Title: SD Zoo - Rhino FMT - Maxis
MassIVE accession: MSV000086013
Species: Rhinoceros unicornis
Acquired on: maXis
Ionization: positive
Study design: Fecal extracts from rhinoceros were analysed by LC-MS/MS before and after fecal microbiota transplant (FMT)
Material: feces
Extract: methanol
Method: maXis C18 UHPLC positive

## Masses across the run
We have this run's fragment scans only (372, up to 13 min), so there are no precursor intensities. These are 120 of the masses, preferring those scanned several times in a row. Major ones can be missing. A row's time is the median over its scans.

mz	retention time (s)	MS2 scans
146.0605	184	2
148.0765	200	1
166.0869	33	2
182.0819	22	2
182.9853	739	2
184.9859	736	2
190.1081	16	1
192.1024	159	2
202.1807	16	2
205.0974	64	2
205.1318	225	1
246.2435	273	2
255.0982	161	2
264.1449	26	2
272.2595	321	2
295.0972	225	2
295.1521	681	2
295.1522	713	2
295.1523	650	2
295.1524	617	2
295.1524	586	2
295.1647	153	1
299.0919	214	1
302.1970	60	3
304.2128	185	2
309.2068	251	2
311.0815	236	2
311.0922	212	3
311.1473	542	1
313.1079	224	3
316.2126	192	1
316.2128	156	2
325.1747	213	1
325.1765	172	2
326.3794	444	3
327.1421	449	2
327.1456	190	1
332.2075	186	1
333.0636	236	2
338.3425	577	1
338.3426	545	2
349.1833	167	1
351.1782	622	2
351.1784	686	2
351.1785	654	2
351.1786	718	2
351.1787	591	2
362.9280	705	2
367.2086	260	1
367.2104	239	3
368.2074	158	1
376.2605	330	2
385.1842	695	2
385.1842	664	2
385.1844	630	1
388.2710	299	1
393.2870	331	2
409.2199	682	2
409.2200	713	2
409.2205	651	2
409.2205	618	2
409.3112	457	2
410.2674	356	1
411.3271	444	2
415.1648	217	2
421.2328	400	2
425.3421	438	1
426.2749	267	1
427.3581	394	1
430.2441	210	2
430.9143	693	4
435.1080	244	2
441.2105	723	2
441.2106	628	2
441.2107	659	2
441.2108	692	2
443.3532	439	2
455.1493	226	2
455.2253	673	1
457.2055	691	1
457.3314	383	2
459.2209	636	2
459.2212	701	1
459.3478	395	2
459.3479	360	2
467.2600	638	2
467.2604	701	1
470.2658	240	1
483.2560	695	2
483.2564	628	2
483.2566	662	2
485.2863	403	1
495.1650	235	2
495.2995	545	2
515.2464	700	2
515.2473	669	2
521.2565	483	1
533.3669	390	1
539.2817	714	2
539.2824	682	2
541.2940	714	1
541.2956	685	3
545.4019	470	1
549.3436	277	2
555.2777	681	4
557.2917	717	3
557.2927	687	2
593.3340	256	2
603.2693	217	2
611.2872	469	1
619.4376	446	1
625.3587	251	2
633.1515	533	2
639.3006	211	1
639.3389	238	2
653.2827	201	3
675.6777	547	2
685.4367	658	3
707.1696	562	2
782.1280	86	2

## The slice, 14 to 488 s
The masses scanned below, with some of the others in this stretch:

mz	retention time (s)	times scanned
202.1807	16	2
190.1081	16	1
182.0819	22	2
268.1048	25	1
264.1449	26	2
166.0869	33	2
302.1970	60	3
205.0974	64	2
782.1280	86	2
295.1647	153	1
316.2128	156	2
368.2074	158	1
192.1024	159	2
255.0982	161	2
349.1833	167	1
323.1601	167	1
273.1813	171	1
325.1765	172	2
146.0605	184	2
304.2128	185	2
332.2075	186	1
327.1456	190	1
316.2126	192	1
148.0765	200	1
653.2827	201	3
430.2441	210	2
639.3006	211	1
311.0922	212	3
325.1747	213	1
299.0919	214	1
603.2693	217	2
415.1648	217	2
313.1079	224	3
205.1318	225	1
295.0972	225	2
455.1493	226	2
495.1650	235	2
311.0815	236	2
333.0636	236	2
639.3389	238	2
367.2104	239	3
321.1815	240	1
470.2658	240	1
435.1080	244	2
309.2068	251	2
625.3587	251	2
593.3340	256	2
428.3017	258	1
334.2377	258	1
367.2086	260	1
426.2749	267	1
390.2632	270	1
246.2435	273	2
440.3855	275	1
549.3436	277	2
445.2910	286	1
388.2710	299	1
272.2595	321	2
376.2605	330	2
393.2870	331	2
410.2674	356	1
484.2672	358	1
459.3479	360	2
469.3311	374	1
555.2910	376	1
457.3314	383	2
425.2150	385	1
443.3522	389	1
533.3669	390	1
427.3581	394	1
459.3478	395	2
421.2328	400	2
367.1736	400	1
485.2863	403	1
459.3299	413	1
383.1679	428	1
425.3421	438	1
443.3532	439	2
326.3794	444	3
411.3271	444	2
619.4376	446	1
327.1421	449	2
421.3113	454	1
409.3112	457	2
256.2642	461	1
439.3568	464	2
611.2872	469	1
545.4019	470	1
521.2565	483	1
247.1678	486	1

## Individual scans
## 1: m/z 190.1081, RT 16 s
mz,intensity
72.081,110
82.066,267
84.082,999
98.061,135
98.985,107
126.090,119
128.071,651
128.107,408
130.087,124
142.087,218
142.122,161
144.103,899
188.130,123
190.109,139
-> Ion formula C8H16NO4+; adduct and structure open. (p = 0.99).
Fragment ions: 190.109 = C8H16NO4+ (precursor); 144.103 = C7H14NO2+ (CH2O2 lost); 142.087 = C7H12NO2+ (CH4O2 lost); 130.087 = C6H12NO2+ (C2H4O2 lost); 128.107 = C7H14NO+ (CH2O3 lost); 128.071 = C6H10NO2+ (C2H6O2 lost); 98.061 = C5H8NO+ (C3H8O3 lost); 84.082 = C5H10N+ (C3H6O4 lost); 82.066 = C5H8N+ (C3H8O4 lost); 72.081 = C4H10N+ (C4H6O4 lost)

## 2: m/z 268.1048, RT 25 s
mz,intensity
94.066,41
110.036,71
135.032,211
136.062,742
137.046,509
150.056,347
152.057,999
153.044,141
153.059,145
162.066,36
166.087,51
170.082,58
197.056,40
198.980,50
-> C10H14N5O4+; most likely C10H13N5O4 as [M+H]+. No structure assigned. (p = 0.96). Class: Purine nucleosides.
Fragment ions: 170.082 = C8H12NO3+ (C2H2N4O lost); 152.057 = C5H6N5O+ (C5H8O3 lost); 150.056 = C8H8NO2+ (C2H6N4O2 lost); 137.046 = C5H5N4O+ (C5H9NO3 lost); 136.062 = C5H6N5+ (C5H8O4 lost); 110.036 = C4H4N3O+ (C6H10N2O3 lost); 94.066 = C6H8N+ (C4H6N4O4 lost)

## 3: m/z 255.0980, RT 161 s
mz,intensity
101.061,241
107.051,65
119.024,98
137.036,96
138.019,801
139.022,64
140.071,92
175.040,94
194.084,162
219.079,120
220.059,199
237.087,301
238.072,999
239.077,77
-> Ion formula C11H15N2O5+; adduct and structure open. (p = 1.00).
Fragment ions: 238.072 = C11H12NO5+ (NH3 lost); 237.087 = C11H13N2O4+ (H2O lost); 220.059 = C11H10NO4+ (H2O + NH3 lost); 219.079 = C11H11N2O3+ (2 H2O lost); 194.084 = C10H12NO3+ (CH3NO2 lost); 175.040 = C10H7O3+; 140.071 = C7H10NO2+ (C4H5NO3 lost); 138.019 = C6H4NO3+ (C5H11NO2 lost); 137.036 = C6H5N2O2+ (C5H10O3 lost); 107.051 = C7H7O+ (C4H8N2O4 lost); 101.061 = C5H9O2+ (C6H6N2O3 lost)

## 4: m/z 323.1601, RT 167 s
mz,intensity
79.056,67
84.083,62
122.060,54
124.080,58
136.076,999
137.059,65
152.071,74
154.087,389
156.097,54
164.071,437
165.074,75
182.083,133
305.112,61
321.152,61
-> Ion formula C16H23N2O5+; adduct and structure open. (p = 0.95).
Fragment ions: 182.083 = C9H12NO3+ (C7H11NO2 lost); 164.071 = C9H10NO2+ (C7H13NO3 lost); 154.087 = C8H12NO2+ (C8H11NO3 lost); 152.071 = C8H10NO2+ (C8H13NO3 lost); 137.059 = C8H9O2+ (C8H14N2O3 lost); 136.076 = C8H10NO+ (C8H13NO4 lost); 122.060 = C7H8NO+; 79.056 = C6H7+

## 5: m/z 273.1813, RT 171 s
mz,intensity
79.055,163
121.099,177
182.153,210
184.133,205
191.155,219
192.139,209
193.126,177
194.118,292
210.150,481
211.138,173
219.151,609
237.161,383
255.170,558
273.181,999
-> C13H25N2O4+; most likely C13H24N2O4 as [M+H]+. No structure assigned. (p = 0.84).
Fragment ions: 273.181 = C13H25N2O4+ (precursor); 255.170 = C13H23N2O3+ (H2O lost); 237.161 = C13H21N2O2+ (2 H2O lost); 219.151 = C13H19N2O+ (3 H2O lost); 210.150 = C12H20NO2+ (CH5NO2 lost); 194.118 = C11H16NO2+; 192.139 = C12H18NO+; 191.155 = C12H19N2+; 184.133 = C10H18NO2+ (C3H7NO2 lost); 182.153 = C11H20NO+ (C2H5NO3 lost); 121.099 = C4H13N2O2+ (C9H12O2 lost); 79.055 = C6H7+ (C7H18N2O4 lost)

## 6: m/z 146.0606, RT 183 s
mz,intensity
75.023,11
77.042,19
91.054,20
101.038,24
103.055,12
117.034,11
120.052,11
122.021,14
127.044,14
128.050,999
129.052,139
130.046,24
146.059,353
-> Ion formula C9H8NO+; adduct and structure open. (p = 1.00). Class: Isoquinolines and derivatives.
Fragment ions: 146.059 = C9H8NO+ (precursor); 128.050 = C9H6N+ (H2O lost)

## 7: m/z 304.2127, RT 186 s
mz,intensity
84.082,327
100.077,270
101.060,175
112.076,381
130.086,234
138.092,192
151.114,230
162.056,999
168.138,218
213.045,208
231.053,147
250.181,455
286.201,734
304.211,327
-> C15H30NO5+; most likely C15H29NO5 as [M+H]+. No structure assigned. (p = 0.96).
Candidates for C15H29NO5 [M+H]+, with the chance of each: O=C(O)CCCCCCCC(O)CNCCCCC(=O)O (in silico): 11%; something else: 89%
Fragment ions: 304.211 = C15H30NO5+ (precursor); 286.201 = C15H28NO4+ (H2O lost); 250.181 = C15H24NO2+ (3 H2O lost); 168.138 = C10H18NO+ (C5H12O4 lost); 151.114 = C10H15O+; 138.092 = C8H12NO+; 130.086 = C6H12NO2+ (C9H18O3 lost); 112.076 = C6H10NO+ (C9H20O4 lost); 101.060 = C5H9O2+; 100.077 = C5H10NO+; 84.082 = C5H10N+

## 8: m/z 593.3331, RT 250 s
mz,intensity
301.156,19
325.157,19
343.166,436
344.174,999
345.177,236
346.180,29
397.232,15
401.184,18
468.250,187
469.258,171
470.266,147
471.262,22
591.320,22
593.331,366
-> C33H45N4O6+; most likely C33H44N4O6 as [M+H]+. No structure assigned. (p = 0.87).
Candidates for C33H44N4O6 [M+H]+, with the chance of each: CCC1=C(C)C(=O)NC1CC1=NC(=Cc2[nH]c(CC3NC(=O)C(CC)C3C)c(C)c2CCC(=O)O)C(CCC(=O)O)=C1C (in silico): 12%; CCC=C(C)C(Cc1[nH]c(C=C2N=C(CC3NC(=O)C(C)=C3CC)C(C)=C2CCC(=O)O)c(CCC(=O)O)c1C)NC=O: 4%; something else: 84%
Fragment ions: 593.331 = C33H45N4O6+ (precursor); 469.258 = C28H37O6+ (C5H8N4 lost)

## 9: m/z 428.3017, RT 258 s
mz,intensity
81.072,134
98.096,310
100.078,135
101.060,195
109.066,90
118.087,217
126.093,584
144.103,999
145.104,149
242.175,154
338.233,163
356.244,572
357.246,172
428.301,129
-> Tentative composition C23H42NO6+. (p = 0.70).
Fragment ions: 428.301 = C23H42NO6+ (precursor); 356.244 = C19H34NO5+ (C4H8O lost); 338.233 = C19H32NO4+ (C4H10O2 lost); 242.175 = C13H24NO3+ (C10H18O3 lost); 144.103 = C7H14NO2+; 126.093 = C7H12NO+; 118.087 = C5H12NO2+; 109.066 = C7H9O+; 101.060 = C5H9O2+; 100.078 = C5H10NO+; 98.096 = C6H12N+; 81.072 = C6H9+

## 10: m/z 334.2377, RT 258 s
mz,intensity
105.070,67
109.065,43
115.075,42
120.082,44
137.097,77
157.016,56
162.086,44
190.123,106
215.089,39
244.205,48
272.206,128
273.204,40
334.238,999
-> C20H32NO3+; most likely C20H31NO3 as [M+H]+. No structure assigned. This scan alone may not settle the call. (p = 0.81).
Fragment ions: 334.238 = C20H32NO3+ (precursor); 244.205 = C17H26N+ (C3H6O3 lost); 190.123 = C12H16NO+ (C8H16O2 lost); 137.097 = C9H13O+ (C11H19NO2 lost); 120.082 = C8H10N+; 115.075 = C6H11O2+; 109.065 = C7H9O+; 105.070 = C8H9+

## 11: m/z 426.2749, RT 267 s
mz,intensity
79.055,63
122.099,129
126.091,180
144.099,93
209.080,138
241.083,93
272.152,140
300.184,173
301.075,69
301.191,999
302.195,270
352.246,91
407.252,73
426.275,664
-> By mass alone: 79.055 C6H7+. No formula scored well. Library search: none.

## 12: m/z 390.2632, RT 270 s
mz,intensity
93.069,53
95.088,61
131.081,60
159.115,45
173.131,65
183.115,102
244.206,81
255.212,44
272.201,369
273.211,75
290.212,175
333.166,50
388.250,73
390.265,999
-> Ion formula C23H36NO4+; adduct and structure open. This scan alone may not settle the call. (p = 0.97).
Fragment ions: 390.265 = C23H36NO4+ (precursor); 290.212 = C18H28NO2+ (C5H8O2 lost); 272.201 = C18H26NO+ (C5H10O3 lost); 255.212 = C19H27+ (C4H9NO4 lost); 244.206 = C17H26N+ (C6H10O4 lost); 173.131 = C13H17+; 93.069 = C7H9+

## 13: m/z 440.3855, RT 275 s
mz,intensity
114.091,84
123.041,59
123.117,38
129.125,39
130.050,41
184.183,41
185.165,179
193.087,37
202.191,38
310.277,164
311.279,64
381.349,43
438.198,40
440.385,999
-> Tentative composition C25H50N3O3+. (p = 0.54).
Fragment ions: 440.385 = C25H50N3O3+ (precursor); 381.349 = C23H45N2O2+ (C2H5NO lost); 310.277 = C19H36NO2+ (C6H14N2O lost); 202.191 = C10H24N3O+; 193.087 = C11H13O3+; 185.165 = C10H21N2O+; 184.183 = C10H22N3+; 130.050 = C5H8NO3+; 123.117 = C9H15+; 114.091 = C6H12NO+

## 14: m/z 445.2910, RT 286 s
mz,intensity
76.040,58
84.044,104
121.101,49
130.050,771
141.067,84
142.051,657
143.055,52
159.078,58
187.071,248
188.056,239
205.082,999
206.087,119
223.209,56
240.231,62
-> C22H41N2O7+; most likely C22H40N2O7 as [M+H]+. No structure assigned. (p = 0.98). Class: Carboxylic acids and derivatives.
Fragment ions: 240.231 = C15H30NO+; 205.082 = C7H13N2O5+; 188.056 = C7H10NO5+; 187.071 = C7H11N2O4+; 159.078 = C6H11N2O3+; 142.051 = C6H8NO3+; 141.067 = C6H9N2O2+; 130.050 = C5H8NO3+; 121.101 = C9H13+; 84.044 = C4H6NO+; 76.040 = C2H6NO2+

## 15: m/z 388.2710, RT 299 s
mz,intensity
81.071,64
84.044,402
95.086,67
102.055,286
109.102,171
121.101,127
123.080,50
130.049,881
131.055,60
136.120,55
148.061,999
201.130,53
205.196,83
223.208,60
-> C20H38NO6+; most likely C20H37NO6 as [M+H]+. No structure assigned. (p = 0.97).
Fragment ions: 223.208 = C15H27O+ (C5H11NO5 lost); 205.196 = C15H25+ (C5H13NO6 lost); 201.130 = C14H17O+; 148.061 = C5H10NO4+; 130.049 = C5H8NO3+; 123.080 = C8H11O+; 121.101 = C9H13+; 109.102 = C8H13+; 102.055 = C4H8NO2+; 95.086 = C7H11+; 84.044 = C4H6NO+; 81.071 = C6H9+

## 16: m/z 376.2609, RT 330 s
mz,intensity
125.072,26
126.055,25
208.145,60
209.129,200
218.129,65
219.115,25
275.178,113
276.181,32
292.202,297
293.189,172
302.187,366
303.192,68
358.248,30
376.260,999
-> Likely CC(C)(C)C(=O)Nc1cc(NC(=O)C(C)(C)C)cc(NC(=O)C(C)(C)C)c1 (C21H33N3O3, [M+H]+). (p = 0.71). Class: Benzene and substituted derivatives.
Candidates for C21H33N3O3 [M+H]+, with the chance of each: CC(C)(C)C(=O)Nc1cc(NC(=O)C(C)(C)C)cc(NC(=O)C(C)(C)C)c1: 71%; something else: 29%
Fragment ions: 376.260 = C21H34N3O3+ (precursor); 358.248 = C21H32N3O2+ (H2O lost); 302.187 = C17H24N3O2+ (C4H10O lost); 292.202 = C16H26N3O2+ (C5H8O lost); 275.178 = C16H23N2O2+ (C5H11NO lost); 219.115 = C12H15N2O2+ (C9H19NO lost); 218.129 = C12H16N3O+ (C9H18O2 lost); 209.129 = C11H17N2O2+ (C10H17NO lost); 208.145 = C11H18N3O+ (C10H16O2 lost); 126.055 = C6H8NO2+; 125.072 = C6H9N2O+

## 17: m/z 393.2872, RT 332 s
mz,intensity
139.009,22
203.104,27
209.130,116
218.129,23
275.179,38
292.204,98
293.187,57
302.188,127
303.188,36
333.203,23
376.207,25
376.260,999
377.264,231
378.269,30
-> Appears at about the same time as scan 16, and the two masses fit one molecule, C21H33N3O3, as [M+H]+ there and [M+NH4]+ here. Tentatively CC(C)(C)C(=O)Nc1cc(NC(=O)C(C)(C)C)cc(NC(=O)C(C)(C)C)c1 (C21H33N3O3, [M+NH4]+). (p = 0.66). Class: Benzene and substituted derivatives.
Candidates for C21H33N3O3 [M+NH4]+, with the chance of each: CC(C)(C)C(=O)Nc1cc(NC(=O)C(C)(C)C)cc(NC(=O)C(C)(C)C)c1: 66%; N-[3,5-bis(2-methylbutanoylamino)phenyl]-2-methylbutanamide, CCC(C)C(=O)Nc1cc(NC(=O)C(C)CC)cc(NC(=O)C(C)CC)c1: 5%; something else: 29%
Fragment ions: 376.260 = C21H34N3O3+ (NH3 lost); 293.187 = C16H25N2O3+ (C5H12N2 lost); 292.204 = C16H26N3O2+ (C5H11NO lost); 209.130 = C11H17N2O2+ (C10H20N2O lost)

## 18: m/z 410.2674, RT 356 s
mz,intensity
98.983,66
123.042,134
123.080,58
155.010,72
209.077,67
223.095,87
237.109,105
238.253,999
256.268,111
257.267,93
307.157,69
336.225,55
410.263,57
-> C19H41NO6P+; most likely C19H40NO6P as [M+H]+. No structure assigned. (p = 0.77).
Fragment ions: 238.253 = C16H32N+ (C3H9O6P lost); 155.010 = C3H8O5P+; 123.080 = C8H11O+; 98.983 = H4O4P+

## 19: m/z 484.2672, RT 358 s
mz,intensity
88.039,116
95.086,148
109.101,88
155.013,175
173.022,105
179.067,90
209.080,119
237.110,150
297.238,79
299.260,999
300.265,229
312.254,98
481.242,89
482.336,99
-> Tentatively the lipid LPS 15:0 (C21H42NO9P, [M+H]+). (p = 0.58).
Fragment ions: 312.254 = C18H34NO3+ (C3H9O6P lost); 299.260 = C18H35O3+ (C3H8NO6P lost); 209.080 = C11H13O4+; 109.101 = C8H13+; 95.086 = C7H11+; 88.039 = C3H6NO2+

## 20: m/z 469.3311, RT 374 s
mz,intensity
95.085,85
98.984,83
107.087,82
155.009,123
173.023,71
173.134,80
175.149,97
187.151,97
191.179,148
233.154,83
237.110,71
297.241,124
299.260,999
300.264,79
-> Ion formula C30H45O4+; adduct and structure open. This scan alone may not settle the call. (p = 0.90).
Fragment ions: 299.260 = C18H35O3+ (C12H10O lost); 297.241 = C18H33O3+ (C12H12O lost); 233.154 = C15H21O2+; 191.179 = C14H23+; 187.151 = C14H19+; 175.149 = C13H19+; 173.134 = C13H17+; 107.087 = C8H11+; 95.085 = C7H11+

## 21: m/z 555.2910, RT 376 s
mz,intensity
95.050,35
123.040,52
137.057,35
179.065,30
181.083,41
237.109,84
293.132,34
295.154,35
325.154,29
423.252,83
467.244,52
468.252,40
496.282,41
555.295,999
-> Tentative composition C30H44NaO8+. This scan alone may not settle the call. (p = 0.70).
Fragment ions: 555.295 = C30H44NaO8+ (precursor); 423.252 = C25H36NaO4+ (C5H8O4 lost); 181.083 = C8H14NaO3+; 137.057 = C6H10NaO2+; 95.050 = C6H7O+

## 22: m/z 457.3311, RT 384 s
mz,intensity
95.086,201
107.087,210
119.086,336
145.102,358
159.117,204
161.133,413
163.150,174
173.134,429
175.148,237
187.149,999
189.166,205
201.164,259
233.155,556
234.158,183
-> C29H45O4+; most likely C29H44O4 as [M+H]+. No structure assigned. (p = 0.83).
Candidates for C29H44O4 [M+H]+, with the chance of each: 30-Norhederagenin, C=C1CCC2(C(=O)O)CCC3(C)C(=CCC4C5(C)CCC(O)C(C)(CO)C5CCC43C)C2C1: 19%; CC1CCCC2(C(=O)O)CCC3(C)C(=CCC4C5(C)CC(O)C(=O)C(C)(C)C5CCC43C)C12: 4%; something else: 77%
Fragment ions: 233.155 = C15H21O2+; 201.164 = C15H21+; 189.166 = C14H21+; 187.149 = C14H19+; 175.148 = C13H19+; 173.134 = C13H17+; 163.150 = C12H19+; 161.133 = C12H17+; 159.117 = C12H15+; 145.102 = C11H13+; 119.086 = C9H11+; 107.087 = C8H11+; 95.086 = C7H11+

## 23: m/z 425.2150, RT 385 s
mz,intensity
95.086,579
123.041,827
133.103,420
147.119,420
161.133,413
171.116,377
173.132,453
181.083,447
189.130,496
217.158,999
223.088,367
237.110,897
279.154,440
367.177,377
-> Tentative composition C20H34NaO8+. This scan alone may not settle the call. (p = 0.76).
Fragment ions: 189.130 = C13H17O+; 181.083 = C8H14NaO3+; 161.133 = C12H17+; 147.119 = C11H15+; 133.103 = C10H13+; 95.086 = C7H11+

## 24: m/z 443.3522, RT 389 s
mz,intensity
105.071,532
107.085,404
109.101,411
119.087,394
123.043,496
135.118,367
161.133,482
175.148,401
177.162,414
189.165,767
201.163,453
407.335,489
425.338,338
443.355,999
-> C29H47O3+; most likely C29H46O3 as [M+H]+. No structure assigned. (p = 0.72).
Candidates for C29H46O3 [M+H]+, with the chance of each: 2alpha,3beta,23-trihydroxy-12,17-dien-28-norursane, CC1CCC2=C(C3=CCC4C5(C)CC(O)C(O)C(C)(CO)C5CCC4(C)C3(C)CC2)C1C: 6%; CC1(C)CCC2(O)C(=O)CC3(C)C(=CCC4C5(C)CCC(O)C(C)(C)C5CCC43C)C2C1: 4%; something else: 90%
Fragment ions: 443.355 = C29H47O3+ (precursor); 425.338 = C29H45O2+ (H2O lost); 407.335 = C29H43O+ (2 H2O lost); 201.163 = C15H21+; 189.165 = C14H21+; 175.148 = C13H19+; 161.133 = C12H17+; 135.118 = C10H15+; 119.087 = C9H11+; 109.101 = C8H13+; 107.085 = C8H11+; 105.071 = C8H9+

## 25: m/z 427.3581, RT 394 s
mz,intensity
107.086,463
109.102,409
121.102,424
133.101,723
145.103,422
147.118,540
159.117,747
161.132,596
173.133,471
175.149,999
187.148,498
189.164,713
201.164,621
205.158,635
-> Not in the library, but it fragments like Soyaspongenol C (CC1(C)C=CC2(C)CCC3(C)C(=CCC4C5(C)CCC(O)C(C)(CO)C5CCC43C)C2C1) offset by -14.0157 = -CH2. (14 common, 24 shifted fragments) Likely C29H46O2, observed as [M+H]+. Likely change: one CH2 fewer (demethylated form or lower homolog). Treat the relationship as a lead only.
Fragment ions: 205.158 = C14H21O+; 201.164 = C15H21+; 189.164 = C14H21+; 187.148 = C14H19+; 175.149 = C13H19+; 173.133 = C13H17+; 161.132 = C12H17+; 159.117 = C12H15+; 147.118 = C11H15+; 145.103 = C11H13+; 133.101 = C10H13+; 121.102 = C9H13+; 109.102 = C8H13+; 107.086 = C8H11+

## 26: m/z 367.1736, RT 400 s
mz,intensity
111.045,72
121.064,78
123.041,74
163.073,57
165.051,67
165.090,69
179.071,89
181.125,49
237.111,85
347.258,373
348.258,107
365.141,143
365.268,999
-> Tentative composition C17H28NaO7+. The call may need more than this one scan. Some main peaks are unassigned, so the spectrum may be mixed.

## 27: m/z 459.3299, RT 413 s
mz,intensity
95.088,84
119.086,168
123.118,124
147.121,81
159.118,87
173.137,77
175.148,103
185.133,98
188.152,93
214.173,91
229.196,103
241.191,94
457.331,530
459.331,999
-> By mass alone: 123.118 C9H15+, 95.088 C7H11+. No formula scored well. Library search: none.

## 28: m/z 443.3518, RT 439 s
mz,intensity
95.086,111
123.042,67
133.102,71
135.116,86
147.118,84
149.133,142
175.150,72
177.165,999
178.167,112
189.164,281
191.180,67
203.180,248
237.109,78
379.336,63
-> C29H47O3+; most likely C29H46O3 as [M+H]+. No structure assigned. (p = 0.84). Class: Prenol lipids.
Fragment ions: 379.336 = C28H43+ (CH2O2 + H2O lost); 203.180 = C15H23+; 191.180 = C14H23+; 189.164 = C14H21+; 177.165 = C13H21+; 175.150 = C13H19+; 149.133 = C11H17+; 147.118 = C11H15+; 135.116 = C10H15+; 133.102 = C10H13+; 95.086 = C7H11+

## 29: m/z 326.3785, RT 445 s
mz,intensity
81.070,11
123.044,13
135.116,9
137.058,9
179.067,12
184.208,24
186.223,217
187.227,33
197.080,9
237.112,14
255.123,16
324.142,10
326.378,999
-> [M]+ of C22H48N; a weak lead is Didecyl-dimethylammonium, CCCCCCCCCC[N+](C)(C)CCCCCCCCCC or something close to it. (p = 0.53). Class: Organonitrogen compounds. This scan alone may not settle the call.
Fragment ions: 326.378 = C22H48N+ (precursor); 186.223 = C12H28N+ (C10H20 lost); 184.208 = C12H26N+ (C10H22 lost)

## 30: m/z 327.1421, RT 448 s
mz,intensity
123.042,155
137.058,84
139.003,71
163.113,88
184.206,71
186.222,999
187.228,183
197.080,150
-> Tentative composition C14H24NaO7+. The call may need more than this one scan.

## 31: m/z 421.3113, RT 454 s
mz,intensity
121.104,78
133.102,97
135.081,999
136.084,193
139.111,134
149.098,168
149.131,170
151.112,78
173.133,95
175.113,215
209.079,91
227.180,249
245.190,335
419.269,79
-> Tentative composition C29H41O2+. (p = 0.81).
Fragment ions: 245.190 = C17H25O+ (C12H16O lost); 227.180 = C17H23+ (C12H18O2 lost); 175.113 = C12H15O+; 173.133 = C13H17+; 151.112 = C10H15O+; 149.098 = C10H13O+; 139.111 = C9H15O+; 135.081 = C9H11O+; 133.102 = C10H13+

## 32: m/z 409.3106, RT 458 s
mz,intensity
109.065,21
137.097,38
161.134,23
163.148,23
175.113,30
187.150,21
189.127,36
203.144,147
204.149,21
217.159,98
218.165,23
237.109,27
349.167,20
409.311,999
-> C28H41O2+; most likely C28H40O2 as [M+H]+. No structure assigned. This scan alone may not settle the call. (p = 0.89).
Candidates for C28H40O2 [M+H]+, with the chance of each: CC1CC(=O)CC2(C)C1CCC1(C)C2CC=C2C3=C(CCC(C)(C)C3=O)CCC21C: 22%; CC1(C)CC(=O)C2=C(C1)C1=CCC3C(C)(CCC4C(C)(C)C(=O)CCC43C)C1CC2: 11%; something else: 67%
Fragment ions: 409.311 = C28H41O2+ (precursor); 217.159 = C15H21O+ (C13H20O lost); 203.144 = C14H19O+; 189.127 = C13H17O+; 187.150 = C14H19+; 175.113 = C12H15O+; 163.148 = C12H19+; 161.134 = C12H17+; 137.097 = C9H13O+; 109.065 = C7H9O+

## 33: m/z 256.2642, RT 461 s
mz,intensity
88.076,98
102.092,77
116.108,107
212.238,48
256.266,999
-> C16H34NO+; most likely C16H33NO as [M+H]+. No structure assigned. (p = 0.92).
Candidates for C16H33NO [M+H]+, with the chance of each: Palmitamide, CCCCCCCCCCCCCCCC(N)=O: 13%; N,N-dimethyltetradecanamide, CCCCCCCCCCCCCC(=O)N(C)C: 10%; N-methylpentadecanamide, CCCCCCCCCCCCCCC(=O)NC: 5%; N-ethyltetradecanamide, CCCCCCCCCCCCCC(=O)NCC: 3%; something else: 69%
Fragment ions: 256.266 = C16H34NO+ (precursor); 212.238 = C14H30N+ (C2H4O lost); 116.108 = C6H14NO+ (C10H20 lost); 102.092 = C5H12NO+ (C11H22 lost); 88.076 = C4H10NO+ (C12H24 lost)

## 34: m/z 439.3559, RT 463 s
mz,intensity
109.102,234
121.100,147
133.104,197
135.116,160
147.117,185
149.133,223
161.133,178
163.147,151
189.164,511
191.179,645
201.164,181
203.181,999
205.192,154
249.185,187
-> C30H47O2+; most likely C30H48O3 as [M+H-H2O]+. No structure assigned. This scan alone may not settle the call. (p = 0.70).
Candidates, with the chance of each: Oleanolic acid, CC1(C)CCC2(C(=O)O)CCC3(C)C(=CCC4C5(C)CCC(O)C(C)(C)C5CCC43C)C2C1 as [M+H-H2O]+: 13%; Ursolic acid, CC1CCC2(C(=O)O)CCC3(C)C(=CCC4C5(C)CCC(O)C(C)(C)C5CCC43C)C2C1C as [M+H-H2O]+: 11%; Ursolic acid (Malol), CC1CC(C(=O)O)C2CCC3(C)C(=CCC4C5(C)CCC(O)C(C)(C)C5CCC43C)C2C1C as [M+H-H2O]+: 8%; Katonic acid, CC1(C(=O)O)CCC2(C)CCC3(C)C(=CCC4C5(C)CCC(O)C(C)(C)C5CCC43C)C2C1 as [M+H-H2O]+: 5%; CC(C)C1=C2CCC3(C)C(CCC4C5C6OC(=O)C5(CCC6(C)C)CCC43C)C2(C)CC1 as [M+H]+: 4%; something else: 59%
Fragment ions: 249.185 = C16H25O2+ (C14H22 lost); 203.181 = C15H23+; 201.164 = C15H21+; 191.179 = C14H23+; 189.164 = C14H21+; 163.147 = C12H19+; 161.133 = C12H17+; 149.133 = C11H17+; 147.117 = C11H15+; 135.116 = C10H15+; 133.104 = C10H13+; 121.100 = C9H13+; 109.102 = C8H13+

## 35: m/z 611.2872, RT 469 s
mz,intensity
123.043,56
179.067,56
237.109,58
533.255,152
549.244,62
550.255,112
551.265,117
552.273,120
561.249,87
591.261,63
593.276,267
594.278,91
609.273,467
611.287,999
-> C35H39N4O6+; most likely C35H38N4O6 as [M+H]+. No structure assigned. (p = 0.73).
Fragment ions: 611.287 = C35H39N4O6+ (precursor); 593.276 = C35H37N4O5+ (H2O lost); 561.249 = C34H33N4O4+; 551.265 = C33H35N4O4+ (C2H4O2 lost); 549.244 = C34H33N2O5+ (CH6N2O lost); 533.255 = C33H33N4O3+ (C2H6O3 lost); 179.067 = C5H11N2O5+

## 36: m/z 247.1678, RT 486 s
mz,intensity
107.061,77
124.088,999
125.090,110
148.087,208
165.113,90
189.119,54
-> Tentative composition C12H19N6+. (p = 0.74).
Fragment ions: 165.113 = C8H13N4+ (C4H6N2 lost); 148.087 = C8H10N3+ (C4H9N3 lost); 124.088 = C6H10N3+ (C6H9N3 lost); 107.061 = C6H7N2+ (C6H12N4 lost)

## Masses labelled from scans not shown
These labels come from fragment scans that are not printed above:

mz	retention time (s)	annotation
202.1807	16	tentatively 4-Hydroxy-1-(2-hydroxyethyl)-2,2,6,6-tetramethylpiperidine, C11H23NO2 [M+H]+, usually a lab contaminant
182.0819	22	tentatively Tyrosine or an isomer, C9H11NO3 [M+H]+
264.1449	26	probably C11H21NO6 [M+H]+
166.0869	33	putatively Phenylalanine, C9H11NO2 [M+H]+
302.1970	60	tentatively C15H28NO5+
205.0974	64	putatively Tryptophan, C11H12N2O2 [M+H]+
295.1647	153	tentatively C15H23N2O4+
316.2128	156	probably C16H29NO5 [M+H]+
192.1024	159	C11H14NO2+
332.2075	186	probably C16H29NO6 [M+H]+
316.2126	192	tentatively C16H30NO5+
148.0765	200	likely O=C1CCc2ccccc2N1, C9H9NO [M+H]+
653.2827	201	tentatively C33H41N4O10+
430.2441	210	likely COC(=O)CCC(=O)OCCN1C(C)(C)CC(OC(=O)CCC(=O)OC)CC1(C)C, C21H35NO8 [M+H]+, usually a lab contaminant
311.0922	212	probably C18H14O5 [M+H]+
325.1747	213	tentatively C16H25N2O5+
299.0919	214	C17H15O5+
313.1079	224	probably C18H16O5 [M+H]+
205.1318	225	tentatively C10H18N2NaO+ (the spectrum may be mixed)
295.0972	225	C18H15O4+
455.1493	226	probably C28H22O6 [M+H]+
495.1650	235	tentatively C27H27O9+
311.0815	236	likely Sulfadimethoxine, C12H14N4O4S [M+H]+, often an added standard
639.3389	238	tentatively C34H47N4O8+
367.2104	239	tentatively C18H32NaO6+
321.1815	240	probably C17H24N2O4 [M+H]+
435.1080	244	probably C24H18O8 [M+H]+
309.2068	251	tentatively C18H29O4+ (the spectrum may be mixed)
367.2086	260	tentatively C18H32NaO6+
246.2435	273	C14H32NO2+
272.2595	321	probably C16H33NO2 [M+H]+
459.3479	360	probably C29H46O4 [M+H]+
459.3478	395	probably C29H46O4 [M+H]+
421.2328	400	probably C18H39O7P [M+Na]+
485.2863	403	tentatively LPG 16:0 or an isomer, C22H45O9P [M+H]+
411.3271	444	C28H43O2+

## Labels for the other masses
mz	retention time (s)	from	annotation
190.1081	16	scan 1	C8H16NO4+
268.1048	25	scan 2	probably C10H13N5O4 [M+H]+
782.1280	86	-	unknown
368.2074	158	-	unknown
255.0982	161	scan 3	C11H15N2O5+
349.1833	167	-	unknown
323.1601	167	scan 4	C16H23N2O5+
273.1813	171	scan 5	probably C13H24N2O4 [M+H]+
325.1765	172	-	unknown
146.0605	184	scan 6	C9H8NO+
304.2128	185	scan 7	probably C15H29NO5 [M+H]+
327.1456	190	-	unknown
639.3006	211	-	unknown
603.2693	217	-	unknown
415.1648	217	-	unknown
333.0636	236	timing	probably [M+Na]+ of the molecule that gives 311.0815 (likely Sulfadimethoxine), often an added standard
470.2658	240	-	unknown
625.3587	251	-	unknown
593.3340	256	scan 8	probably C33H44N4O6 [M+H]+
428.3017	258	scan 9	tentatively C23H42NO6+
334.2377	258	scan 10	probably C20H31NO3 [M+H]+
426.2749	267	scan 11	unknown
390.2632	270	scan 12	probably C23H36NO4+
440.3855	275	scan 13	tentatively C25H50N3O3+
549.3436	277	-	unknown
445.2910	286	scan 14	probably C22H40N2O7 [M+H]+
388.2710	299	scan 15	probably C20H37NO6 [M+H]+
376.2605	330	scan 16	likely CC(C)(C)C(=O)Nc1cc(NC(=O)C(C)(C)C)cc(NC(=O)C(C)(C)C)c1, C21H33N3O3 [M+H]+, usually a lab contaminant
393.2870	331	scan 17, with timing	probably [M+NH4]+ of the molecule that gives 376.2605 (C21H33N3O3), usually a lab contaminant
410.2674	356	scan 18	probably C19H40NO6P [M+H]+
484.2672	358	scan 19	tentatively LPS 15:0, C21H42NO9P [M+H]+
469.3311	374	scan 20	probably C30H45O4+
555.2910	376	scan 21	tentatively C30H44NaO8+
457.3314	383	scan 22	probably C29H44O4 [M+H]+
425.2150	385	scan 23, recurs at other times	tentatively C20H34NaO8+ (perhaps background, or a peak's tail)
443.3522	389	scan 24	probably C29H46O3 [M+H]+
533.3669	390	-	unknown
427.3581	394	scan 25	probably C29H46O2 [M+H]+
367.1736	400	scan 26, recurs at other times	tentatively C17H28NaO7+ (the spectrum may be mixed) (perhaps background, or a peak's tail)
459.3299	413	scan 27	unknown
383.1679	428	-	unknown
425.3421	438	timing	probably [M+H-H2O]+ of the molecule that gives 443.3532 (C29H46O3)
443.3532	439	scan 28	probably C29H46O3 [M+H]+
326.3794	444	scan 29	tentatively Didecyl-dimethylammonium or an isomer, C22H48N [M]+, usually a lab contaminant
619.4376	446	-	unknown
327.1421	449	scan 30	tentatively C14H24NaO7+
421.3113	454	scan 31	tentatively C29H41O2+
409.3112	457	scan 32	probably C28H40O2 [M+H]+
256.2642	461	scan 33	probably C16H33NO [M+H]+
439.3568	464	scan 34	probably C30H48O3 [M+H-H2O]+
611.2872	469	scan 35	probably C35H38N4O6 [M+H]+
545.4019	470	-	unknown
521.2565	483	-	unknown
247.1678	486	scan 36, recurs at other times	tentatively C12H19N6+ (perhaps background, or a peak's tail)

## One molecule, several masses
- At 236 s, 2 masses probably come from one molecule, likely Sulfadimethoxine (C12H14N4O4S), often an added standard: 311.0815 [M+H]+ and 333.0636 [M+Na]+.
- At 330 s, 2 masses probably come from one molecule, likely CC(C)(C)C(=O)Nc1cc(NC(=O)C(C)(C)C)cc(NC(=O)C(C)(C)C)c1 (C21H33N3O3), usually a lab contaminant: 376.2605 [M+H]+ and 393.2870 [M+NH4]+.
- At 439 s, 2 masses probably come from one molecule, C29H46O3: 443.3532 [M+H]+ and 425.3421 [M+H-H2O]+.